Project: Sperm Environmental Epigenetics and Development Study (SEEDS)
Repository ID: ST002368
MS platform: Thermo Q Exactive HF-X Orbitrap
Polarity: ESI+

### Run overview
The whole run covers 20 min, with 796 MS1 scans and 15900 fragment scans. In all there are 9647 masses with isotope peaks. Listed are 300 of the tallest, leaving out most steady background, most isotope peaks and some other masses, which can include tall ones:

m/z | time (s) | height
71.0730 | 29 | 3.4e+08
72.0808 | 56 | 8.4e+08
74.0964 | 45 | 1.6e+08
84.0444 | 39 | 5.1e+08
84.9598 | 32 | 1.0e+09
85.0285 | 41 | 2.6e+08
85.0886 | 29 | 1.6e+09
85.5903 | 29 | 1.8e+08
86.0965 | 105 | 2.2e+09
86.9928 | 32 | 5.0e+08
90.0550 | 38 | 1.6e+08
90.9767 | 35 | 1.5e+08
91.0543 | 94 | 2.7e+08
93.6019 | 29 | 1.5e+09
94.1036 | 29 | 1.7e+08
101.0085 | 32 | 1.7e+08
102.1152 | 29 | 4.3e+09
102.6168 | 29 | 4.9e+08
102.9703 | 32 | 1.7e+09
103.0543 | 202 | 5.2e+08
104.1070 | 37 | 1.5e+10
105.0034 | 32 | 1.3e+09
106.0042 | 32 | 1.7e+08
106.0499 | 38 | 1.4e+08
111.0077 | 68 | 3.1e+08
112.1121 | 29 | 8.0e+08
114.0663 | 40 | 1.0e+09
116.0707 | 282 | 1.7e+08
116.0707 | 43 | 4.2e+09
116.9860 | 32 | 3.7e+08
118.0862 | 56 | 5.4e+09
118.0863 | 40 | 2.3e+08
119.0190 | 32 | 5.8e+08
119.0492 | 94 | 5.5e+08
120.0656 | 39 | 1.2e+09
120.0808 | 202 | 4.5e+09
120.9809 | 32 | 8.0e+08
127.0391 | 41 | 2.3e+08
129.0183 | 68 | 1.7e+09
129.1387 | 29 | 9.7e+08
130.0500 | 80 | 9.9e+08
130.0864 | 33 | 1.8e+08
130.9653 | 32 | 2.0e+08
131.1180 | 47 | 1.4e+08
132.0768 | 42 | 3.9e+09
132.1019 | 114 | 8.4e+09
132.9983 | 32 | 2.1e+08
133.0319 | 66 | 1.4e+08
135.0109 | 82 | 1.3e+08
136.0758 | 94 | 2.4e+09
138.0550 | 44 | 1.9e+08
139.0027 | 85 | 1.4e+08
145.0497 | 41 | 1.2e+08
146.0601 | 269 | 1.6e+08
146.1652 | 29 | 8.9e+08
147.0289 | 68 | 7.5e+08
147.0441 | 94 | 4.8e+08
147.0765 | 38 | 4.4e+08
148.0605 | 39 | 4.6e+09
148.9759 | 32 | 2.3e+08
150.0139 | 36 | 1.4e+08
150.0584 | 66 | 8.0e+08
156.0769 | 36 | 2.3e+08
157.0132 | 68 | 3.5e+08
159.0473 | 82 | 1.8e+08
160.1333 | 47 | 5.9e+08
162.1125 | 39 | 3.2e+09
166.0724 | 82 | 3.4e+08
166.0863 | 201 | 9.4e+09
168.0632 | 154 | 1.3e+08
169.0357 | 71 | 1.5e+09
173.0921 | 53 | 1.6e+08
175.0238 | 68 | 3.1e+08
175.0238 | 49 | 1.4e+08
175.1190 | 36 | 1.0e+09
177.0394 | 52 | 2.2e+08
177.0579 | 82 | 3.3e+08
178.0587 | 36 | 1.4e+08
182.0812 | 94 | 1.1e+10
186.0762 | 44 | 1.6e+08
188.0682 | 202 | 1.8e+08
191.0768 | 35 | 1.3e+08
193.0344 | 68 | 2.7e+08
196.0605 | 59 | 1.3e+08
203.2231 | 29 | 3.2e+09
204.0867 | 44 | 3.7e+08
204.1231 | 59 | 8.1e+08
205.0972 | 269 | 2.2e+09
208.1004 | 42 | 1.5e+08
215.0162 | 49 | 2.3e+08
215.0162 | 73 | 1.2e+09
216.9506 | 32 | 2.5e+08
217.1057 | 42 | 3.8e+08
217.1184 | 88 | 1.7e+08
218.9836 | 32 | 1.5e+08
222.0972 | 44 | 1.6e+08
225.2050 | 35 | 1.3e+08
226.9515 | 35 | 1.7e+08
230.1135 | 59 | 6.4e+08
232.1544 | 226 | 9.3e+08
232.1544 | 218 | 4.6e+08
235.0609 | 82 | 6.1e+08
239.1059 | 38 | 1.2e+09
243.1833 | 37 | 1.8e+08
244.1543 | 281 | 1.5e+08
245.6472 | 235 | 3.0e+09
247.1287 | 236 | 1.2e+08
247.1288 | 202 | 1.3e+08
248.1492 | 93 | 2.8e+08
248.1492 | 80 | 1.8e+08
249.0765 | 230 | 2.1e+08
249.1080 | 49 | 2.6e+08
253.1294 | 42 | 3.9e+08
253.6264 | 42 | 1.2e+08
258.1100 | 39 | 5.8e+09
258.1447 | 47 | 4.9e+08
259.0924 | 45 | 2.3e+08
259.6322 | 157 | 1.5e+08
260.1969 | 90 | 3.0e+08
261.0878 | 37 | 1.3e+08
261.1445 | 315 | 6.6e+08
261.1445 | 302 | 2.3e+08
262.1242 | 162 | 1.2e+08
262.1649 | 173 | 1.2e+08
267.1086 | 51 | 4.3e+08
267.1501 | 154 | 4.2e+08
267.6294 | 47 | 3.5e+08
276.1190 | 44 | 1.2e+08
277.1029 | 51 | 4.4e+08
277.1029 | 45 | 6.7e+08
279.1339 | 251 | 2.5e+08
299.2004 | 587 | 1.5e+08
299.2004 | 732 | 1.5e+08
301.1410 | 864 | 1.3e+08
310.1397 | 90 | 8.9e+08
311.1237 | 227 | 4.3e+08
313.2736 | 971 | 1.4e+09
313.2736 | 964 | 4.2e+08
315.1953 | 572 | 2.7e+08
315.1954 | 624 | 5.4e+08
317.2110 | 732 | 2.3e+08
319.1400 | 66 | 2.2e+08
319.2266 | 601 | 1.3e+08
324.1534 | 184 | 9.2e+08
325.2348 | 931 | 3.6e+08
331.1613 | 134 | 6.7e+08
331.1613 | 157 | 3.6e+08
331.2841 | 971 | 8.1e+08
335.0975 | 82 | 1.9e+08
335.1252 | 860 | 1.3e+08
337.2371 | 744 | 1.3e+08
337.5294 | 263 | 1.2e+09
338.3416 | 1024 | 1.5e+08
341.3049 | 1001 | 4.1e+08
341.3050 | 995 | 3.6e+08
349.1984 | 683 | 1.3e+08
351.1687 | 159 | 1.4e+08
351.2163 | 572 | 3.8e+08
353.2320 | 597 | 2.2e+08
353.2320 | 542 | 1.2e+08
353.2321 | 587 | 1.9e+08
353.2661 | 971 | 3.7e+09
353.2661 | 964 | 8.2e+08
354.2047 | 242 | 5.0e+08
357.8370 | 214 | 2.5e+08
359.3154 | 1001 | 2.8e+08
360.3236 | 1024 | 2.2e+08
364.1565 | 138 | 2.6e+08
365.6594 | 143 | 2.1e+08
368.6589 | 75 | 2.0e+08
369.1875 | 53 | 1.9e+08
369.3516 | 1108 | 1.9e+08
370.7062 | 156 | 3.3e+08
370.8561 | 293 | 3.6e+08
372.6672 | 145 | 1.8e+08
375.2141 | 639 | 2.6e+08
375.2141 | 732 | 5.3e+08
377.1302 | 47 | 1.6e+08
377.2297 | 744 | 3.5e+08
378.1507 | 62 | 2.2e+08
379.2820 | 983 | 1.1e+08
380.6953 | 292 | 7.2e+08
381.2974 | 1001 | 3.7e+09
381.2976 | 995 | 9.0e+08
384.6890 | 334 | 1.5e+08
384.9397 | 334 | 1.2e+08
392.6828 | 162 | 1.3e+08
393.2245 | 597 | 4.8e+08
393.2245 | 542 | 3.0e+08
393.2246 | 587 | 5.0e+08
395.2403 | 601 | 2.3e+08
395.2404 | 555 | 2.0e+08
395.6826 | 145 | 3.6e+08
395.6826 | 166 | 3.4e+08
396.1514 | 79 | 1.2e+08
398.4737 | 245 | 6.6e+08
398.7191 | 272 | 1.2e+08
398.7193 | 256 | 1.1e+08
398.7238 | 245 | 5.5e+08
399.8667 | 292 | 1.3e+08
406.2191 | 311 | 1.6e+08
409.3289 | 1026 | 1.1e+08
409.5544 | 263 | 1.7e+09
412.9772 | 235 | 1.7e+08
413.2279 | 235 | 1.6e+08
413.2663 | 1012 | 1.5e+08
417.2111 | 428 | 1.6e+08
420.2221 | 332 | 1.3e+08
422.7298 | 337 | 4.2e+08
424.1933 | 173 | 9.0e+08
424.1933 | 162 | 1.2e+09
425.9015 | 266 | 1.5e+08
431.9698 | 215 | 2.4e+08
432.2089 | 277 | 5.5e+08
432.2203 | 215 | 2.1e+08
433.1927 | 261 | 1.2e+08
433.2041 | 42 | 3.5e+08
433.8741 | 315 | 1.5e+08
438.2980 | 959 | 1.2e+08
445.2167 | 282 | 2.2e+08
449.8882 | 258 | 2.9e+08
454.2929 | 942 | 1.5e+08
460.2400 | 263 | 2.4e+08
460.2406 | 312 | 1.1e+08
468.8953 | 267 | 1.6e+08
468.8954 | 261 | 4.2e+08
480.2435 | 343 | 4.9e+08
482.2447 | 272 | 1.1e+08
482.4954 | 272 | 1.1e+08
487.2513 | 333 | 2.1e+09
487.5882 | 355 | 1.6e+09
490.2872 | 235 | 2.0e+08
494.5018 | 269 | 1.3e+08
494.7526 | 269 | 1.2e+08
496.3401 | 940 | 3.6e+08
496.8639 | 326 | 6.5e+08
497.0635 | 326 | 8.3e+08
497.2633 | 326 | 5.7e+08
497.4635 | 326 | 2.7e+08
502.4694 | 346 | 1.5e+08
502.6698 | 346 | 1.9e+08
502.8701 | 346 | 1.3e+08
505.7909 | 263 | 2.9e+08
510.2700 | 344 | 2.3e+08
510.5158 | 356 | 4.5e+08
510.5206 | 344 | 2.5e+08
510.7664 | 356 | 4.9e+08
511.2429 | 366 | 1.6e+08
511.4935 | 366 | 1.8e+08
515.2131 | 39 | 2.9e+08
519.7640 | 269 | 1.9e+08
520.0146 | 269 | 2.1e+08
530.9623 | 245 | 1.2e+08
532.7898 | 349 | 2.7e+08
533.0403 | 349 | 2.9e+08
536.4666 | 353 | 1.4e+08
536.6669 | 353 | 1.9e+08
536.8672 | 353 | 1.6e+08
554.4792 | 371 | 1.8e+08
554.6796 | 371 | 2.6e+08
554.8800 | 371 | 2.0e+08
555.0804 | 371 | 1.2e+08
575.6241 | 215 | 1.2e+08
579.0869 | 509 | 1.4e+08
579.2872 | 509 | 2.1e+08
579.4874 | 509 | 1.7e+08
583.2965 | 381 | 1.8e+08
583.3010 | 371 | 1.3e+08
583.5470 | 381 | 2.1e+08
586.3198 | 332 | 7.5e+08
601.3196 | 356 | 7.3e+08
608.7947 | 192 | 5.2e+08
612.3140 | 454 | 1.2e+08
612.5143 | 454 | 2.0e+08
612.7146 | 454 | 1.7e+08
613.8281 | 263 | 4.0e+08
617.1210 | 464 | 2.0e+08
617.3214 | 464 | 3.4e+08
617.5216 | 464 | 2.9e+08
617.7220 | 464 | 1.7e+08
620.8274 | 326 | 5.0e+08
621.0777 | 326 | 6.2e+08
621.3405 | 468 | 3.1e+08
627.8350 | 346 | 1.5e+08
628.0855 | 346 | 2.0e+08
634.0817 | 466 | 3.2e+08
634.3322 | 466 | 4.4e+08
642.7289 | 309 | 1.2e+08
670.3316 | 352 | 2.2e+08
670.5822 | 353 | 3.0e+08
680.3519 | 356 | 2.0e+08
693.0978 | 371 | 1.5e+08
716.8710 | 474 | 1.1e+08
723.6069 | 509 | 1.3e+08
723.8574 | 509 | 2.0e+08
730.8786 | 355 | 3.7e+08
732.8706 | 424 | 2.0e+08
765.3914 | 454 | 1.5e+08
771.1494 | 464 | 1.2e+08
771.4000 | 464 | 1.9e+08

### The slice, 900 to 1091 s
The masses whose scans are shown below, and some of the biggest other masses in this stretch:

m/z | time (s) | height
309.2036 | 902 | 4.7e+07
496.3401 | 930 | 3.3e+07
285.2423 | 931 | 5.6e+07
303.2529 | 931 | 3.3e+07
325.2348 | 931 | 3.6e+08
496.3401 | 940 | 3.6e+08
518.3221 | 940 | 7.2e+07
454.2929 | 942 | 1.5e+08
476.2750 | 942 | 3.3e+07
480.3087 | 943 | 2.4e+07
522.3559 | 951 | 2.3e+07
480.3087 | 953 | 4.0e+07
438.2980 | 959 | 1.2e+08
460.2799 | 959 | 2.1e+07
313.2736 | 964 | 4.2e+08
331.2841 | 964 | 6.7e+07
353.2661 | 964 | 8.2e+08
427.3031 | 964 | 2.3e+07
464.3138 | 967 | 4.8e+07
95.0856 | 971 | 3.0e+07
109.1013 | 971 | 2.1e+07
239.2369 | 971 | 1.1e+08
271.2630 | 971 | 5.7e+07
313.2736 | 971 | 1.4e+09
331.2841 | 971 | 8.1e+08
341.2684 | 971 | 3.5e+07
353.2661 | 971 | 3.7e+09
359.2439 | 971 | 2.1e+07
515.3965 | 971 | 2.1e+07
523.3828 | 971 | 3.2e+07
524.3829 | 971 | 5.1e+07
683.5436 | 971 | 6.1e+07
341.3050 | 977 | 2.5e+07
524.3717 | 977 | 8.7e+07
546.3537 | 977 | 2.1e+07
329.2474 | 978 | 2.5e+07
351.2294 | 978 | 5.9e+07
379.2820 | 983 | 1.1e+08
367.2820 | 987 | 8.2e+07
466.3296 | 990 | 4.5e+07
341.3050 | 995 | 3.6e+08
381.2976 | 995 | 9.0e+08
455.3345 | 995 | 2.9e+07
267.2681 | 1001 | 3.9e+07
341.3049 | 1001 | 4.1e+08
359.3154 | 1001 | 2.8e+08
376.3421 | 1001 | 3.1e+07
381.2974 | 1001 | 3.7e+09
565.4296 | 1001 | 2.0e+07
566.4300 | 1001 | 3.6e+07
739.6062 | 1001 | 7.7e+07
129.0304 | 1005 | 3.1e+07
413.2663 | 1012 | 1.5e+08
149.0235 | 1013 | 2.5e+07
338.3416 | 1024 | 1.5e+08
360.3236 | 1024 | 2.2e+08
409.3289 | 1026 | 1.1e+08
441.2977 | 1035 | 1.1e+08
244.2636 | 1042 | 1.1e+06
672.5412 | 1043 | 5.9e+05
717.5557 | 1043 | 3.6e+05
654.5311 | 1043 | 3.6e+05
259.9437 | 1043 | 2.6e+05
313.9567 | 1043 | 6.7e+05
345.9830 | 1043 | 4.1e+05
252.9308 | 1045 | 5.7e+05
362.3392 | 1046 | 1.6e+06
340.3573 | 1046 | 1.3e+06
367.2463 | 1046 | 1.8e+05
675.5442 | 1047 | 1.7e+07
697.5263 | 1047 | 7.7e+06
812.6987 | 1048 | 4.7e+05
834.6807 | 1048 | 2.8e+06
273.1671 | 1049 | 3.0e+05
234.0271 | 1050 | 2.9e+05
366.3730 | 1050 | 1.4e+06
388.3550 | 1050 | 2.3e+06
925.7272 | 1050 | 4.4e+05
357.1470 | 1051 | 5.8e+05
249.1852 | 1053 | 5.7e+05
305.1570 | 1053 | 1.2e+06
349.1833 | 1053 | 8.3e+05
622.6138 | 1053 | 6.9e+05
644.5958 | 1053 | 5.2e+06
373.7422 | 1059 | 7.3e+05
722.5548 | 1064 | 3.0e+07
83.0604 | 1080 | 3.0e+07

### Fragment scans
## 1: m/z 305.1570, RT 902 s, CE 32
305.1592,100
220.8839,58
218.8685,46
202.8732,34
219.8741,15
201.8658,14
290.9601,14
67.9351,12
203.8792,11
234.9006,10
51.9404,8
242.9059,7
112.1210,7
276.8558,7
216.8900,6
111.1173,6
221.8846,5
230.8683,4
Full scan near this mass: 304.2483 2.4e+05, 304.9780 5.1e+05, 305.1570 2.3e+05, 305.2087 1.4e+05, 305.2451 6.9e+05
By mass alone: 111.1173 C8H15+. The spectrum may be mixed.

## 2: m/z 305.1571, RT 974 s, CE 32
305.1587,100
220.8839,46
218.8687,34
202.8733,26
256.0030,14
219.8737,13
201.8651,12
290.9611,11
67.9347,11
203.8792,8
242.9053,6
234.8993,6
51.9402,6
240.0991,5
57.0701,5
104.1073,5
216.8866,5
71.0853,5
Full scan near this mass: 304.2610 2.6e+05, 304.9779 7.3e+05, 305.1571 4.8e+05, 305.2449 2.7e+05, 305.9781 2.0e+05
By mass alone: 104.1073 C5H14NO+, 71.0853 C5H11+, 57.0701 C4H9+. The spectrum may be mixed.

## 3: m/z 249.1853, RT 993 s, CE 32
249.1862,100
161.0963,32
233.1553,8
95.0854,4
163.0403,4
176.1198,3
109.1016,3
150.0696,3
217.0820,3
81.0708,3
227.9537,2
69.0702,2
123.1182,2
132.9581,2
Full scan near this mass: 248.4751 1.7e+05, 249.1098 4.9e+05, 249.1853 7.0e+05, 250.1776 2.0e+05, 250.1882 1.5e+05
Ion C16H25O2+, likely [M+H]+ of C16H24O2; structure open. This scan alone may not settle the call. Estimated probability 0.79. The spectrum may be mixed.
Fragment ions: 69.0702 C5H9+; 81.0708 C6H9+; 95.0854 C7H11+; 109.1016 C8H13+; 161.0963 C11H13O+ loss of C5H12O; 176.1198 C12H16O+•; 249.1862 C16H25O2+ (precursor)

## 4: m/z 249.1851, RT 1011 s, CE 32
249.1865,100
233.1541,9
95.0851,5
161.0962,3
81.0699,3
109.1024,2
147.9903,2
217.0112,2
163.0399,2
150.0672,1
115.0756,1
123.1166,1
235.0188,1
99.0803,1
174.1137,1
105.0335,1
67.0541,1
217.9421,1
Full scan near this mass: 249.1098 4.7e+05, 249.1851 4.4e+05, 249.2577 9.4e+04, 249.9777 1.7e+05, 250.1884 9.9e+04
The ion is C16H25O2+. Estimated probability 0.94.
Fragment ions: 67.0541 C5H7+; 81.0699 C6H9+; 95.0851 C7H11+; 99.0803 C6H11O+; 105.0335 C7H5O+; 115.0756 C6H11O2+; 123.1166 C9H15+; 150.0672 C9H10O2+•; 161.0962 C11H13O+ loss of C5H12O; 233.1541 C15H21O2+ loss of CH4; 249.1865 C16H25O2+ (precursor)

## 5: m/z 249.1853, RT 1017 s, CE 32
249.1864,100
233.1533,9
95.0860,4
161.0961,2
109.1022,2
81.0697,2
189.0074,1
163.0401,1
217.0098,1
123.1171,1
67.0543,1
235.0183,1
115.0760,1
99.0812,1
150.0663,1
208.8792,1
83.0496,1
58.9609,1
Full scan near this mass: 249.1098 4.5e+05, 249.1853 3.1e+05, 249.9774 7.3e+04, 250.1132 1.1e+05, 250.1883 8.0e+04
The ion is C16H25O2+. Estimated probability 0.94.
Fragment ions: 67.0543 C5H7+; 81.0697 C6H9+; 83.0496 C5H7O+; 95.0860 C7H11+; 99.0812 C6H11O+; 109.1022 C8H13+; 115.0760 C6H11O2+; 123.1171 C9H15+; 161.0961 C11H13O+ loss of C5H12O; 233.1533 C15H21O2+ loss of CH4; 249.1864 C16H25O2+ (precursor)

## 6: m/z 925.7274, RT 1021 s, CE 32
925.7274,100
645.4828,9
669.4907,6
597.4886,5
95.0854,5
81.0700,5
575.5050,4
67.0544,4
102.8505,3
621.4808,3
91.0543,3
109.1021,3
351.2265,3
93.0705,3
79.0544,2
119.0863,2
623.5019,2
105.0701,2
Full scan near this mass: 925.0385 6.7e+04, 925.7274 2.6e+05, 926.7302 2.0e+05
Tentative composition C59H98NaO6+. Estimated probability 0.89. Likely class: Glycerolipids.
Fragment ions: 67.0544 C5H7+; 79.0544 C6H7+; 81.0700 C6H9+; 91.0543 C7H7+; 93.0705 C7H9+; 95.0854 C7H11+; 105.0701 C8H9+; 109.1021 C8H13+; 119.0863 C9H11+; 575.5050 C37H67O4+; 597.4886 C39H65O4+; 925.7274 C59H98NaO6+ (precursor)

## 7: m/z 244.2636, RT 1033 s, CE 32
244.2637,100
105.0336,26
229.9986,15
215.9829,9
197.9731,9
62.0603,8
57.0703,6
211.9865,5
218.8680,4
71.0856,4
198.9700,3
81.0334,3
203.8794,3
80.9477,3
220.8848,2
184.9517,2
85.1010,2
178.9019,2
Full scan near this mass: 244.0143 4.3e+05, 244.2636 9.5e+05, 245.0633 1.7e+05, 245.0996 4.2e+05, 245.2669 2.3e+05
Ion C15H34NO+, likely [M+H]+ of C15H33NO; structure open.

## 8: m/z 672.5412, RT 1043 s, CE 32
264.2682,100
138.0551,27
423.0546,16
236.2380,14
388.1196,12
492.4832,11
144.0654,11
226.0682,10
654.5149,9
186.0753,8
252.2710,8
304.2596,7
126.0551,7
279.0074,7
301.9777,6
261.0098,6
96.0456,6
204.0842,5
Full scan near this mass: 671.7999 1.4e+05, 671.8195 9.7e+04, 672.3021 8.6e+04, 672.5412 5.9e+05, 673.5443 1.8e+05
The fragments point to hexosylceramide: HexCer 18:1;O2/14:0, C38H73NO8, [M+H]+.
Fragment ions: 126.0551 C6H8NO2+; 138.0551 C7H8NO2+; 144.0654 C6H10NO3+; 186.0753 C8H12NO4+; 236.2380 C16H30N+; 264.2682 C18H34N+

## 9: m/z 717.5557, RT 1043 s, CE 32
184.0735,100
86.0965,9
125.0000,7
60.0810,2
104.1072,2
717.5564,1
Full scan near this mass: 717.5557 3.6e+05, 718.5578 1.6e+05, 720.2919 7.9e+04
Ion C39H78N2O7P+, likely [M+H]+ of C39H77N2O7P; structure open. Estimated probability 0.89.
Fragment ions: 86.0965 C5H12N+; 125.0000 C2H6O4P+; 184.0735 C5H15NO4P+; 717.5564 C39H78N2O7P+ (precursor)

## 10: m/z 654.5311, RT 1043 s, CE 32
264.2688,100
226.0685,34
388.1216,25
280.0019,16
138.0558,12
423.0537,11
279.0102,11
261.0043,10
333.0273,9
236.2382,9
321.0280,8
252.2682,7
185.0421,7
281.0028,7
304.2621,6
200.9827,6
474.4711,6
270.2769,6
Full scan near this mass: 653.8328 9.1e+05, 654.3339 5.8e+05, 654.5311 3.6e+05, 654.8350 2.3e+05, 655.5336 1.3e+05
A weak lead: HexCer 32:1;O2, C38H73NO8, [M+H-H2O]+. This scan alone may not settle the call. Estimated probability 0.64. The spectrum may be mixed.
Fragment ions: 138.0558 C7H8NO2+; 236.2382 C16H30N+; 252.2682 C17H34N+; 264.2688 C18H34N+

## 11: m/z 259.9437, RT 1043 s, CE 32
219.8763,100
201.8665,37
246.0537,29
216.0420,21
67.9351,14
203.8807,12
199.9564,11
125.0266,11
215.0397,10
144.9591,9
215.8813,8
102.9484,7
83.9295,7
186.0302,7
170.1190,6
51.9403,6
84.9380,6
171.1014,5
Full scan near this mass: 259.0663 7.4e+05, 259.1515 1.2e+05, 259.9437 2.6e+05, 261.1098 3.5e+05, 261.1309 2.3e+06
Reads as inorganic or metal-containing ion. Estimated probability 0.80.

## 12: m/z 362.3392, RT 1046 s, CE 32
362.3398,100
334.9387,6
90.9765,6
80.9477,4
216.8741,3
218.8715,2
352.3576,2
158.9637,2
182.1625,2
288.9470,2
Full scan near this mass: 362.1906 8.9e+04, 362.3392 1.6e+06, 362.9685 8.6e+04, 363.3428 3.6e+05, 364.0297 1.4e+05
The ion is C22H45NNaO+. This ion alone may not settle the call.

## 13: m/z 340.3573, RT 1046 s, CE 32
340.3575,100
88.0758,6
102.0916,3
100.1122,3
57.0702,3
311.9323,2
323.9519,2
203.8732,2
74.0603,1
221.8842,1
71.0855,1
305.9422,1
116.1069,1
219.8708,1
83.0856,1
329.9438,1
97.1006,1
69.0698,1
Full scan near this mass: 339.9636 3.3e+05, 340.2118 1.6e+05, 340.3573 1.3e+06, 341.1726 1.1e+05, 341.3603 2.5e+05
Ion C22H46NO+, likely [M+H]+ of C22H45NO; structure open. Estimated probability 0.99.
Structure candidates for C22H45NO [M+H]+, most likely first: Docosanamide, CCCCCCCCCCCCCCCCCCCCCC(N)=O, p=48%; not listed, p=52%
Fragment ions: 57.0702 C4H9+; 69.0698 C5H9+; 71.0855 C5H11+; 74.0603 C3H8NO+; 83.0856 C6H11+; 88.0758 C4H10NO+; 97.1006 C7H13+; 100.1122 C6H14N+; 102.0916 C5H12NO+; 116.1069 C6H14NO+; 340.3575 C22H46NO+ (precursor)

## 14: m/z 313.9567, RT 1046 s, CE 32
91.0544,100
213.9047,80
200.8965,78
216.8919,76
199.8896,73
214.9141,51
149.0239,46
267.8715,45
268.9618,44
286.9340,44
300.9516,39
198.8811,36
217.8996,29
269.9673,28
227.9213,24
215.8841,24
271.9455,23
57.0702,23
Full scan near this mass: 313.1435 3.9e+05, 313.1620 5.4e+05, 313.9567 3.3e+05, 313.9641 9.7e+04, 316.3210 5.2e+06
Reads as inorganic or metal-containing ion. Estimated probability 0.80. The spectrum may be mixed.

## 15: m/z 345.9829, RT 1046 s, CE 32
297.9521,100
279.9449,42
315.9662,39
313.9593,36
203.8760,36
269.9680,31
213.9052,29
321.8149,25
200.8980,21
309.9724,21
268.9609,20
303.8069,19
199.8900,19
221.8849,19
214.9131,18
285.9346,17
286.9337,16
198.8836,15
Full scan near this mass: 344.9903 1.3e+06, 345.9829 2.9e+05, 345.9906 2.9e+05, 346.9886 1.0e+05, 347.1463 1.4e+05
Reads as inorganic or metal-containing ion. Estimated probability 0.80. The spectrum may be mixed.

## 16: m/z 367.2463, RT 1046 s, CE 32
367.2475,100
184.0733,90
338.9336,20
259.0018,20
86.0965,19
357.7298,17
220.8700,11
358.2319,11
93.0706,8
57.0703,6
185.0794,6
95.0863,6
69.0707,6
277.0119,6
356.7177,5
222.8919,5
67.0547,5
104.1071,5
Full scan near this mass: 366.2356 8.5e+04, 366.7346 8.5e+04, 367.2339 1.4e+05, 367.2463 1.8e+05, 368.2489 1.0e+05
By mass alone: 104.1071 C5H14NO+, 86.0965 C5H12N+, 67.0547 C5H7+, 57.0703 C4H9+. The spectrum may be mixed.

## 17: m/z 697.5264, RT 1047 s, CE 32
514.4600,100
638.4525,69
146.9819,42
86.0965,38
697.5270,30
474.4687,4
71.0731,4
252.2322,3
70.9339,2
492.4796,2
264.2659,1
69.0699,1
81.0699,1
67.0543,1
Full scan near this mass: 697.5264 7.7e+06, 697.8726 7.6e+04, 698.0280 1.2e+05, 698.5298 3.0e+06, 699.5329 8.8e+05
Lipid SM 32:1;O2 (C37H75N2O6P, [M+Na]+); chains and positions are not fixed. Estimated probability 0.98.
Fragment ions: 86.0965 C5H12N+; 146.9819 C2H5NaO4P+; 474.4687 C32H60NO+; 514.4600 C32H61NNaO2+; 638.4525 C34H66NNaO6P+ loss of C3H9N; 697.5270 C37H75N2NaO6P+ (precursor)

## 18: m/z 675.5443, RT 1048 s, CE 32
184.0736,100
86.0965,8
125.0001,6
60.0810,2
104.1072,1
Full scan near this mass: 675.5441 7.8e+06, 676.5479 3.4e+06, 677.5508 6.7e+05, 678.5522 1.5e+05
Comes out with scan 17, and together they fit one molecule, C37H75N2O6P, as [M+Na]+ there and [M+H]+ here. [M+H]+ of SM 32:1;O2, C37H75N2O6P (rule-based lipid annotation). Only the total of carbons and double bonds is known.
Fragment ions: 86.0965 C5H12N+; 125.0001 C2H6O4P+; 184.0736 C5H15NO4P+

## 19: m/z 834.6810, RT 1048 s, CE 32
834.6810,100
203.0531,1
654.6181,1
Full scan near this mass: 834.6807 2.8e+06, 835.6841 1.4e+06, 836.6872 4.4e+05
Lipid HexCer 42:1;O2 (C48H93NO8, [M+Na]+); chains and positions are not fixed. This ion alone may not settle the call. Estimated probability 0.91.
Fragment ions: 203.0531 C6H12NaO6+; 654.6181 C42H81NNaO2+; 834.6810 C48H93NNaO8+ (precursor)

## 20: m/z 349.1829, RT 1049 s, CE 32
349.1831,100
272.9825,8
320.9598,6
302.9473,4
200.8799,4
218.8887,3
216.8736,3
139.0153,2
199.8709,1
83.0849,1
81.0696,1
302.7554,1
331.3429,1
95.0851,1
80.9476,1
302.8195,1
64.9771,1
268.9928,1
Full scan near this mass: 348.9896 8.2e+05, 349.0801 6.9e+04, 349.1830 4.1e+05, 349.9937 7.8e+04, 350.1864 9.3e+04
By mass alone: 95.0851 C7H11+, 81.0696 C6H9+. The spectrum may be mixed.

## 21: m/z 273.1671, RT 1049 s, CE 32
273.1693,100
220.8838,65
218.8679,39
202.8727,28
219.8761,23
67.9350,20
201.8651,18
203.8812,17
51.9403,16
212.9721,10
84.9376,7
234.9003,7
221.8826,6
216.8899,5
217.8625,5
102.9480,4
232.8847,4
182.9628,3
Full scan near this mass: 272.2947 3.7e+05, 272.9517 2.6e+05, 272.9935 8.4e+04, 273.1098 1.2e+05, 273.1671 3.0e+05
Reads as inorganic or metal-containing ion. Estimated probability 0.80. The spectrum may be mixed.

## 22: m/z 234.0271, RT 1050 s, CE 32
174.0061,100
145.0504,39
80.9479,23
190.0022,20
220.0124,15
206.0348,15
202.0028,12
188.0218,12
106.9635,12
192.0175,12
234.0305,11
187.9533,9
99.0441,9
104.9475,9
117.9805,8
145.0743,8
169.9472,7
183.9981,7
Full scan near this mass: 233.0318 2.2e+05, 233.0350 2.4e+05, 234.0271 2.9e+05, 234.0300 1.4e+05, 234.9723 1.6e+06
Precursor loses C2H2O to 192.0175, CH2O2 to 188.0218, C2H4O2 to 174.0061. By mass alone: 99.0441 C5H7O2+.

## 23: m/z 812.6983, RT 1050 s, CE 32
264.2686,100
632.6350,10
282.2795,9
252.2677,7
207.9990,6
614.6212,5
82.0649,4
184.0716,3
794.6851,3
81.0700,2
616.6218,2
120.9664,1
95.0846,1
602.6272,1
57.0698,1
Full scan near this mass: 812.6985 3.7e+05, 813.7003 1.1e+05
Comes out with scan 19, and the two masses fit one molecule, C48H93NO8, as [M+Na]+ there and [M+H]+ here. [M+H]+ of HexCer 18:1;O2/24:0, C48H93NO8 (rule-based lipid annotation).
Fragment ions: 264.2686 C18H34N+; 282.2795 C18H36NO+; 632.6350 C42H82NO2+

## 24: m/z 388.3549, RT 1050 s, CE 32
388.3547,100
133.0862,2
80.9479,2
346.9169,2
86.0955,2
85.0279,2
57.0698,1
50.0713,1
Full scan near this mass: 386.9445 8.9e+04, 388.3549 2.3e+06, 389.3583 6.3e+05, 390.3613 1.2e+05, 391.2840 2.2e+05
The ion is C24H47NNaO+. This ion alone may not settle the call.

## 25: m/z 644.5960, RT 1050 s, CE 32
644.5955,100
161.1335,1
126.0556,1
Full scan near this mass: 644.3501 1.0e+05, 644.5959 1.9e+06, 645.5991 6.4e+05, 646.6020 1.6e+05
A weak lead: Cer 40:1;O2, C40H79NO3, [M+Na]+. This ion alone may not settle the call. Estimated probability 0.63.
Fragment ions: 126.0556 C6H8NO2+; 161.1335 C12H17+; 644.5955 C40H79NNaO3+ (precursor)

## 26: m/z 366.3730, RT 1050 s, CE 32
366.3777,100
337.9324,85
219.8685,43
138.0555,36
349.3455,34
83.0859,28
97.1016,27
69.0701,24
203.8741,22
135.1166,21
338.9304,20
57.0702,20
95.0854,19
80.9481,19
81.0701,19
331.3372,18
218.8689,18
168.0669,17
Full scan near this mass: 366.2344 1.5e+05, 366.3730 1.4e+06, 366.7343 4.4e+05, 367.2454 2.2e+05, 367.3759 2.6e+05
Precursor loses NH3 to 349.3455, H2O + NH3 to 331.3372. By mass alone: 138.0555 C7H8NO2+, 135.1166 C10H15+, 97.1016 C7H13+, 95.0854 C7H11+, 83.0859 C6H11+, 81.0701 C6H9+, 69.0701 C5H9+, 57.0702 C4H9+.

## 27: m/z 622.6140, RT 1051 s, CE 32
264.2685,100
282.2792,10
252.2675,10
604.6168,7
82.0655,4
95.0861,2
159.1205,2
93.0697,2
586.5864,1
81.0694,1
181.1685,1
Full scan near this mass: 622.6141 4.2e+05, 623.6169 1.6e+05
Appears at about the same time as scan 25, and together they fit one molecule, C40H79NO3, as [M+Na]+ there and [M+H]+ here. The fragments point to ceramide: Cer 18:1;O2/22:0, C40H79NO3, [M+H]+.
Fragment ions: 264.2685 C18H34N+; 282.2792 C18H36NO+

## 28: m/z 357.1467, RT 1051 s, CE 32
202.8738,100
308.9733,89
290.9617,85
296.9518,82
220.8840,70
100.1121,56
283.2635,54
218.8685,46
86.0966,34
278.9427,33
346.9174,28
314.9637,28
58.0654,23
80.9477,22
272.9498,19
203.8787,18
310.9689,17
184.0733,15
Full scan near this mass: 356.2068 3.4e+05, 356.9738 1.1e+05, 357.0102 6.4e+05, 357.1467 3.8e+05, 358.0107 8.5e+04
By mass alone: 100.1121 C6H14N+, 86.0966 C5H12N+, 58.0654 C3H8N+. The spectrum may be mixed.

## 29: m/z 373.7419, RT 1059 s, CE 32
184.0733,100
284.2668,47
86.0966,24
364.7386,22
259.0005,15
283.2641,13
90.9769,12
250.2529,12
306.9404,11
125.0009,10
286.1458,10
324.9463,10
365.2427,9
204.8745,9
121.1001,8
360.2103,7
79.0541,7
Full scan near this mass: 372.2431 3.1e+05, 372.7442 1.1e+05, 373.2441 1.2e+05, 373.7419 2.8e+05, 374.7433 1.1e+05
By mass alone: 86.0966 C5H12N+, 79.0541 C6H7+.

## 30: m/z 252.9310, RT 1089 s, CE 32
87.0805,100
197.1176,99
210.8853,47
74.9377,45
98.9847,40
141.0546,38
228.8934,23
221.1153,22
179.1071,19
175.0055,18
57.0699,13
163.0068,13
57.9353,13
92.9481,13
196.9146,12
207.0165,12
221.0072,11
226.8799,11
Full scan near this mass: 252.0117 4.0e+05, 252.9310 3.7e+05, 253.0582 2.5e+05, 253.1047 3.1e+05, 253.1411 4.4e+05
Precursor loses C3H6 to 210.8853. The spectrum may be mixed.

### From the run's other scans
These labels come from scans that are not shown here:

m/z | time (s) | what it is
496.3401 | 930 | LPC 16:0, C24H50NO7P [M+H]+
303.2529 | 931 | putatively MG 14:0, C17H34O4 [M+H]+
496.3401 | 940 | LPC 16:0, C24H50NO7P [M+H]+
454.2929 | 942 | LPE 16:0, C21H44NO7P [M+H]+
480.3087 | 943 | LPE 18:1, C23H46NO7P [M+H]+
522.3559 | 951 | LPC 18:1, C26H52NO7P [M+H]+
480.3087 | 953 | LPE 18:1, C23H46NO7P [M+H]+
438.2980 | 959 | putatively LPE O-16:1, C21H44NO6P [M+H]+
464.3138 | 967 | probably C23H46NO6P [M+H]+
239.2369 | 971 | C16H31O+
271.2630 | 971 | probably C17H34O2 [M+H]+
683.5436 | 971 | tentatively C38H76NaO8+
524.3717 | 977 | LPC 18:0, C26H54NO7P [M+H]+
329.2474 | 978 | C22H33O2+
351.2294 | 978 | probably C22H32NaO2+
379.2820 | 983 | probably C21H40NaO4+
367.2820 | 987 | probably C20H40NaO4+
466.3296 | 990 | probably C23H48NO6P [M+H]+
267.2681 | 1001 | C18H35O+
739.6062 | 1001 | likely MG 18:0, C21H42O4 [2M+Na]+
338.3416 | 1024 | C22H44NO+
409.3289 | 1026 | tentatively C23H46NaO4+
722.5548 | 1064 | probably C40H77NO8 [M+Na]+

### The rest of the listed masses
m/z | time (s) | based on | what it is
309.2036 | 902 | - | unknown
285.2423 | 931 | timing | probably [M+H-H2O]+ of the molecule that gives 303.2529 (putatively MG 14:0)
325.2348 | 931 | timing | probably [M+Na]+ of the molecule that gives 303.2529 (putatively MG 14:0)
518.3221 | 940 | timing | probably [M+Na]+ of the molecule that gives 496.3401 (LPC 16:0)
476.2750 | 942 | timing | probably [M+Na]+ of the molecule that gives 454.2929 (LPE 16:0)
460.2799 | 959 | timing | probably [M+Na]+ of the molecule that gives 438.2980 (putatively LPE O-16:1)
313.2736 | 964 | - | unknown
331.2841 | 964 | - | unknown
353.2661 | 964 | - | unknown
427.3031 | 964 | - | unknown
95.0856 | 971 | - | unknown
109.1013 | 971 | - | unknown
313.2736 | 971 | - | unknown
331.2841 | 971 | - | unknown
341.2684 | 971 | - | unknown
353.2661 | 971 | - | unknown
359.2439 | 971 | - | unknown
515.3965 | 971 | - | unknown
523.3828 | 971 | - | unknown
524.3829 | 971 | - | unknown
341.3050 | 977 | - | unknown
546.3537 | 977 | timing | probably [M+Na]+ of the molecule that gives 524.3717 (LPC 18:0)
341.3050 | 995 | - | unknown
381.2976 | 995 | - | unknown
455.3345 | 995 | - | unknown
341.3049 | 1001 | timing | probably [M+H-H2O]+ of the molecule that gives 739.6062 (likely MG 18:0)
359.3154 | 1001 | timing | probably [M+H]+ of the molecule that gives 739.6062 (likely MG 18:0)
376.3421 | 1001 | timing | probably [M+NH4]+ of the molecule that gives 739.6062 (likely MG 18:0)
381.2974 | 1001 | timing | probably [M+Na]+ of the molecule that gives 739.6062 (likely MG 18:0)
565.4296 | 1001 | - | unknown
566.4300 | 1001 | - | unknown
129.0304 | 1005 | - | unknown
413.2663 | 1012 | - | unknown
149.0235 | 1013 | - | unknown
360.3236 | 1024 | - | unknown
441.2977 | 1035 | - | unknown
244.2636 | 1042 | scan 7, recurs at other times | probably C15H33NO [M+H]+ (perhaps background, or a peak's tail)
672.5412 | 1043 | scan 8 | HexCer 18:1;O2/14:0, C38H73NO8 [M+H]+
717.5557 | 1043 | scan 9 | probably C39H77N2O7P [M+H]+
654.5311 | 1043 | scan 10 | tentatively HexCer 32:1;O2, C38H73NO8 [M+H-H2O]+ (the spectrum may be mixed)
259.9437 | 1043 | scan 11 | probably an inorganic or metal-containing ion
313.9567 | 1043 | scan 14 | probably an inorganic or metal-containing ion
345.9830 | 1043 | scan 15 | probably an inorganic or metal-containing ion
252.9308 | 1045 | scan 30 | unknown
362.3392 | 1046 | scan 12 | probably C22H45NNaO+
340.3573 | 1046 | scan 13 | probably C22H45NO [M+H]+
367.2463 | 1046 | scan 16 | unknown
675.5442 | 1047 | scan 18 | SM 32:1;O2, C37H75N2O6P [M+H]+
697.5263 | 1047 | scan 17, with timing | probably [M+Na]+ of the molecule that gives 675.5442 (SM 32:1;O2)
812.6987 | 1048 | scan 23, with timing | probably [M+H]+ of the molecule that gives 834.6807 (likely HexCer 42:1;O2)
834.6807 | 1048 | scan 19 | likely HexCer 42:1;O2, C48H93NO8 [M+Na]+
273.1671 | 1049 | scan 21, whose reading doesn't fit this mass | unknown
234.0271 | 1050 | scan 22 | unknown
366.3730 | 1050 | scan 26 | unknown
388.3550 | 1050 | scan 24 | probably C24H47NNaO+
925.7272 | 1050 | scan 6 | tentatively C59H98NaO6+
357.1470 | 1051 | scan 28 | unknown
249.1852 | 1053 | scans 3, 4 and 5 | probably C16H24O2 [M+H]+ (the spectrum may be mixed)
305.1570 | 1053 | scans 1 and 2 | unknown
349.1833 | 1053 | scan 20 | unknown
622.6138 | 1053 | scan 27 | Cer 18:1;O2/22:0, C40H79NO3 [M+H]+
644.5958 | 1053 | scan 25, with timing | probably [M+Na]+ of the molecule that gives 622.6138 (Cer 18:1;O2/22:0)
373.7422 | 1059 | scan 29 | unknown
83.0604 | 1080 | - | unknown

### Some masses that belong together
- At 931 s, 3 masses probably come from one molecule, putatively MG 14:0 (C17H34O4): 303.2529 [M+H]+, 325.2348 [M+Na]+ and 285.2423 [M+H-H2O]+.
- At 940 s, 2 masses probably come from one molecule, LPC 16:0 (C24H50NO7P): 496.3401 [M+H]+ and 518.3221 [M+Na]+.
- At 942 s, 2 masses probably come from one molecule, LPE 16:0 (C21H44NO7P): 454.2929 [M+H]+ and 476.2750 [M+Na]+.
- At 959 s, 2 masses probably come from one molecule, putatively LPE O-16:1 (C21H44NO6P): 438.2980 [M+H]+ and 460.2799 [M+Na]+.
- At 977 s, 2 masses probably come from one molecule, LPC 18:0 (C26H54NO7P): 524.3717 [M+H]+ and 546.3537 [M+Na]+.
- At 1001 s, 5 masses probably come from one molecule, likely MG 18:0 (C21H42O4): 739.6062 [2M+Na]+, 359.3154 [M+H]+, 381.2974 [M+Na]+, 376.3421 [M+NH4]+ and 341.3049 [M+H-H2O]+.
- At 1047 s, 2 masses probably come from one molecule, SM 32:1;O2 (C37H75N2O6P): 675.5442 [M+H]+ and 697.5263 [M+Na]+.
- At 1048 s, 2 masses probably come from one molecule, likely HexCer 42:1;O2 (C48H93NO8): 834.6807 [M+Na]+ and 812.6987 [M+H]+.
- At 1053 s, 2 masses probably come from one molecule, Cer 18:1;O2/22:0 (C40H79NO3): 622.6138 [M+H]+ and 644.5958 [M+Na]+.